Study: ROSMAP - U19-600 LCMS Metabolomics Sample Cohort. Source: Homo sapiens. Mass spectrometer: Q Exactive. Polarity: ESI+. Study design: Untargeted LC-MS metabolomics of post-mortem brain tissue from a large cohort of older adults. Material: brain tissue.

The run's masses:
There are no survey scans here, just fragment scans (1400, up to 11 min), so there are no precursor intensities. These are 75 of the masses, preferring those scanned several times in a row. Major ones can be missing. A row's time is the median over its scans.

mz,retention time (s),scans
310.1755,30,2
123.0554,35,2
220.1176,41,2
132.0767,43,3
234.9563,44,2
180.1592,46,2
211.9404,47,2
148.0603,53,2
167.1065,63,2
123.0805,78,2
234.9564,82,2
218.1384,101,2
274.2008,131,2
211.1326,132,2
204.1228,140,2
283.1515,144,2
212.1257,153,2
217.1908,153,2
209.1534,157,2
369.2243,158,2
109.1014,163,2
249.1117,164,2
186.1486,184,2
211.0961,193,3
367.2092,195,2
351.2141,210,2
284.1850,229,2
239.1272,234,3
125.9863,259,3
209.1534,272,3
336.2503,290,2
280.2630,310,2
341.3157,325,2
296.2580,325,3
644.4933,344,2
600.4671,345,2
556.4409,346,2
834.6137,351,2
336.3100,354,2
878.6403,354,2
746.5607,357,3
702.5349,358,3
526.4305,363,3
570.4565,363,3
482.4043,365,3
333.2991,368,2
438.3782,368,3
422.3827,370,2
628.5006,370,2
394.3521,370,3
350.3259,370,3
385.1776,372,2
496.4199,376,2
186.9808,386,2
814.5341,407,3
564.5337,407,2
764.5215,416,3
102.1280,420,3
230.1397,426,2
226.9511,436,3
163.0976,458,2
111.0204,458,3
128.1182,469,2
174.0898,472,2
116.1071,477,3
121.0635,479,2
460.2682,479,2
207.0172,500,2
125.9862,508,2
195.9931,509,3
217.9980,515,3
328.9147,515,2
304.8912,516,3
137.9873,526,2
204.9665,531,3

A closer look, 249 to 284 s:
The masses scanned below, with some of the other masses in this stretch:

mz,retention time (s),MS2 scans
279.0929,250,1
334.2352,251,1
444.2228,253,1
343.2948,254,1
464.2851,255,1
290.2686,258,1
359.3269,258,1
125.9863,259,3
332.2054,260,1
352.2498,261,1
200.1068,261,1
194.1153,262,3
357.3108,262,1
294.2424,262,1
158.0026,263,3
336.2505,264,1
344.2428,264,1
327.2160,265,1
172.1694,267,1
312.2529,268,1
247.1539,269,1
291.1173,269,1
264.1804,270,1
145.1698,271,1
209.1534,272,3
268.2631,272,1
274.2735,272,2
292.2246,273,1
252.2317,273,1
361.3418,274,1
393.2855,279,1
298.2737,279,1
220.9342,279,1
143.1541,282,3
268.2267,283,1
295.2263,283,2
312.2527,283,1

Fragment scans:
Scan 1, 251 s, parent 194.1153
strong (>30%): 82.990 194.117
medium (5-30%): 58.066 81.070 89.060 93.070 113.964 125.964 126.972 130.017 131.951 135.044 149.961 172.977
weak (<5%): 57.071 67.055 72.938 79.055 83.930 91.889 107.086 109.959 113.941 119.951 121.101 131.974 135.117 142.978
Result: Likely inorganic or metal-containing ion. A better scan would help confirm this. Estimated probability 0.78.

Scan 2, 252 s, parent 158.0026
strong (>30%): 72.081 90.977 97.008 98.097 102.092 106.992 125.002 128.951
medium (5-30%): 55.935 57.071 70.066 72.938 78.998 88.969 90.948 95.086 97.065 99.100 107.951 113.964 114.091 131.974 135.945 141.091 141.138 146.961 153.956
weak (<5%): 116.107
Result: No confident formula. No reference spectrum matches.

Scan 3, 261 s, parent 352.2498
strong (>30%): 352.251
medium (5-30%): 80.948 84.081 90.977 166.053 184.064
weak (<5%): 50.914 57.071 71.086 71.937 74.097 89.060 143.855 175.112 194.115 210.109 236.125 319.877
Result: Fragments with one fitting formula: 89.060 C4H9O2+, 84.081 C5H10N+. Often a marker: 84.081 (lysine or pipecolate immonium); isomers are possible. No confident formula. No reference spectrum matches.

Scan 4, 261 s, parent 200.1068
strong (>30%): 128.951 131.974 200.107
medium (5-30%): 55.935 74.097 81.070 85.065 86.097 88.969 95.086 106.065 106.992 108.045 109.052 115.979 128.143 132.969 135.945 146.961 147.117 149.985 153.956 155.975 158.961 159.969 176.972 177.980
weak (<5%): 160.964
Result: Ion formula probably C13H14NO+. This spectrum alone may not be enough to confirm it. Some main peaks are unassigned, so the spectrum may be mixed.

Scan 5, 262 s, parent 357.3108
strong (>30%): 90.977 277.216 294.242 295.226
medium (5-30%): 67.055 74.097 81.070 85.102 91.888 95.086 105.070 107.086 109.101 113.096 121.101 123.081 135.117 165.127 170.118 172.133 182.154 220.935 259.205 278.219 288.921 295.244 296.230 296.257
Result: Ion formula probably C20H41N2O3+. Another ion of the same compound would help confirm this. Some main peaks are unassigned, so the spectrum may be mixed.

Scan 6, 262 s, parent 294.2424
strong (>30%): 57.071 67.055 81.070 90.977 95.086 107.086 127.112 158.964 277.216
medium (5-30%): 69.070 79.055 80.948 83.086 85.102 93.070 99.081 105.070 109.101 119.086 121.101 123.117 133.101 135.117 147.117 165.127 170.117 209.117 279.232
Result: Neutral losses: NH3 to 277.216. Peaks explained: 277.216 C18H29O2+, 107.086 C8H11+, 95.086 C7H11+, 81.070 C6H9+, 67.055 C5H7+, 57.071 C4H9+. Ion formula C18H32NO2+; adduct and structure open. Estimated probability 0.99.

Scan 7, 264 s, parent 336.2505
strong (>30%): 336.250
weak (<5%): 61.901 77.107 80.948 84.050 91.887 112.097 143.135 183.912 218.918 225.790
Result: Ion formula C18H35NNaO3+; adduct and structure open. A better scan would help confirm this.

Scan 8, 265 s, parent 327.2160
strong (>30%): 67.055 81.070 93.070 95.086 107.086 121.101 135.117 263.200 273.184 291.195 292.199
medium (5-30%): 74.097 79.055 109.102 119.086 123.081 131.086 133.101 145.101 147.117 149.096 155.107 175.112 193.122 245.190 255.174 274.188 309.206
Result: Neutral losses: H2O to 309.206, 2 H2O to 291.195, 3 H2O to 273.184, CH2O2 + H2O to 263.200. Assigned product ions: 263.200 C17H27O2+, 135.117 C10H15+, 121.101 C9H13+, 81.070 C6H9+. Likely formula C18H30O5 ([M+H]+, ion C18H31O5+). Estimated probability 0.84.

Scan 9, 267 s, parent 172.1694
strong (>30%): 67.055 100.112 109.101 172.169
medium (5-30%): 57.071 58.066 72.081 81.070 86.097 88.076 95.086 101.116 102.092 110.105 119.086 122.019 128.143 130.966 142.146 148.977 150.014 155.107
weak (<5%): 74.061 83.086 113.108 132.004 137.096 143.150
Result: Peaks explained: 128.143 C8H18N+, 109.101 C8H13+, 100.112 C6H14N+, 88.076 C4H10NO+, 86.097 C5H12N+, 67.055 C5H7+. Likely formula C10H21NO ([M+H]+, ion C10H22NO+). Estimated probability 0.81.

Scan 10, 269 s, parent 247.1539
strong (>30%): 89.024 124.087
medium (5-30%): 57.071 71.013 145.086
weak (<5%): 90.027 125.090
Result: Assigned ions: 89.024 C3H5O3+, 71.013 C3H3O2+, 57.071 C4H9+. [M+H]+ of C12H22O5; best candidate, uncertain: dibutyl (s)-malate, CCCCOC(=O)CC(O)C(=O)OCCCC. Estimated probability 0.67.
Candidates for C12H22O5 [M+H]+, with the chance of each: dibutyl (s)-malate, CCCCOC(=O)CC(O)C(=O)OCCCC (0.67); other (0.33)

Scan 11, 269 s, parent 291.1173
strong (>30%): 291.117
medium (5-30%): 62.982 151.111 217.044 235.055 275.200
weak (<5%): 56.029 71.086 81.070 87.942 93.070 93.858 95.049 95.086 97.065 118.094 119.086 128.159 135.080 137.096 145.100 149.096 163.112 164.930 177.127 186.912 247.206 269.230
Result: Comes out with scan 10, and together they fit one molecule, C12H22O5, as [M+H]+ there and [M+2Na-H]+ here. From this scan alone: Neutral losses: C4H8 to 235.055. Fragments with one fitting formula: 163.112 C11H15O+, 95.086 C7H11+, 95.049 C6H7O+, 93.070 C7H9+, 71.086 C5H11+. No confident formula. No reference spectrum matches.

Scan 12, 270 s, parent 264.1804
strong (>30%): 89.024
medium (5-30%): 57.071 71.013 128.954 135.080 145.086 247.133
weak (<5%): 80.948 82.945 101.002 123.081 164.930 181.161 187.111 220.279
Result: Appears at about the same time as scan 10, and together they fit one molecule, C12H22O5, as [M+H]+ there and [M+NH4]+ here. Fragment formulas: 145.086 C7H13O3+, 89.024 C3H5O3+, 71.013 C3H3O2+. Likely dibutyl (s)-malate, CCCCOC(=O)CC(O)C(=O)OCCCC (C12H22O5, [M+NH4]+). Estimated probability 0.71.
Candidates for C12H22O5 [M+NH4]+, with the chance of each: dibutyl (s)-malate, CCCCOC(=O)CC(O)C(=O)OCCCC (0.71); other (0.29)

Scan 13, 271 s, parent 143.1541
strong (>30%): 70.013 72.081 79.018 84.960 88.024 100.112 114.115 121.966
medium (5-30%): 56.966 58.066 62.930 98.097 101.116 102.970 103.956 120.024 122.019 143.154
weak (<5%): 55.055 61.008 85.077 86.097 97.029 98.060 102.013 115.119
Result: Assigned ions: 100.112 C6H14N+, 98.097 C6H12N+, 86.097 C5H12N+, 85.077 C4H9N2+, 72.081 C4H10N+, 58.066 C3H8N+. Likely formula C8H18N2 ([M+H]+, ion C8H19N2+). Some main peaks are unassigned, so the spectrum may be mixed.

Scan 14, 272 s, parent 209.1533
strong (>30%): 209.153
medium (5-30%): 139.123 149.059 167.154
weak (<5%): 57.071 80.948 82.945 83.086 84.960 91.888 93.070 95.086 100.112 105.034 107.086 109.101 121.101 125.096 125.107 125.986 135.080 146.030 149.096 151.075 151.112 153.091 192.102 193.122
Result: Neutral losses: C4H8 to 153.091. Ion formula probably C13H21O2+. A better scan would help confirm this.

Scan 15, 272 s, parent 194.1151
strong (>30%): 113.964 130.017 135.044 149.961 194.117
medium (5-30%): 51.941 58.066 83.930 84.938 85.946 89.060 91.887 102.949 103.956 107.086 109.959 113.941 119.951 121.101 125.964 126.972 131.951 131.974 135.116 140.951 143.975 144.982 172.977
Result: Likely inorganic or metal-containing ion. A better scan would help confirm this. Estimated probability 0.78.

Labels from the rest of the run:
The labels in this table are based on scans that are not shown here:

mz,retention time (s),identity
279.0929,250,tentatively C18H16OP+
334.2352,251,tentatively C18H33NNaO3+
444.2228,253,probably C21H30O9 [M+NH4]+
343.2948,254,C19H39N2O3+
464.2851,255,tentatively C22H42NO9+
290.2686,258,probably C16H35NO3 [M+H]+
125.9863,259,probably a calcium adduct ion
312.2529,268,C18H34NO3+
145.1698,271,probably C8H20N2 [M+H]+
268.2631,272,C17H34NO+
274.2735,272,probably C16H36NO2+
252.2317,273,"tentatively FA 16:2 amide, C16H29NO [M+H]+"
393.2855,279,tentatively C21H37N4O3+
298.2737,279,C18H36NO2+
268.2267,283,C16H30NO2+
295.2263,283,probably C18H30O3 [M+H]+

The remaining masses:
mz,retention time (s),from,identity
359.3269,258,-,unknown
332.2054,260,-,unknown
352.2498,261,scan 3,unknown
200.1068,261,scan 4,tentatively C13H14NO+ (the spectrum may be mixed)
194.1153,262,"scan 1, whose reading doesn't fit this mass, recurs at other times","unknown (perhaps background, or a peak's tail)"
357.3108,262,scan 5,tentatively C20H41N2O3+ (the spectrum may be mixed)
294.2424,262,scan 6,C18H32NO2+
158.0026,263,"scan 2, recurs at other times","unknown (perhaps background, or a peak's tail)"
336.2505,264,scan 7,probably C18H35NNaO3+
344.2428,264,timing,probably [M+NH4]+ of the molecule that gives 327.2160 (C18H30O5)
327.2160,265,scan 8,probably C18H30O5 [M+H]+
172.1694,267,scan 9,probably C10H21NO [M+H]+
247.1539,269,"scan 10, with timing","probably [M+H]+ of the molecule that gives 264.1804 (likely dibutyl (s)-malate), usually a lab contaminant"
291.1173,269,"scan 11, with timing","probably [M+2Na-H]+ of the molecule that gives 264.1804 (likely dibutyl (s)-malate), usually a lab contaminant"
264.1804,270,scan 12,"likely dibutyl (s)-malate, C12H22O5 [M+NH4]+, usually a lab contaminant"
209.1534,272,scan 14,tentatively C13H21O2+
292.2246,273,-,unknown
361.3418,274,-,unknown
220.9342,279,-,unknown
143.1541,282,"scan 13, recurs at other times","probably C8H18N2 [M+H]+ (the spectrum may be mixed) (perhaps background, or a peak's tail)"
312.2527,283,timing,probably [M+NH4]+ of the molecule that gives 295.2263 (C18H30O3)

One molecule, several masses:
- At 265 s, 2 masses probably come from one molecule, C18H30O5: 327.2160 [M+H]+ and 344.2428 [M+NH4]+.
- At 270 s, 3 masses probably come from one molecule, likely dibutyl (s)-malate (C12H22O5), usually a lab contaminant: 264.1804 [M+NH4]+, 247.1539 [M+H]+ and 291.1173 [M+2Na-H]+.
- At 283 s, 2 masses probably come from one molecule, C18H30O3: 295.2263 [M+H]+ and 312.2527 [M+NH4]+.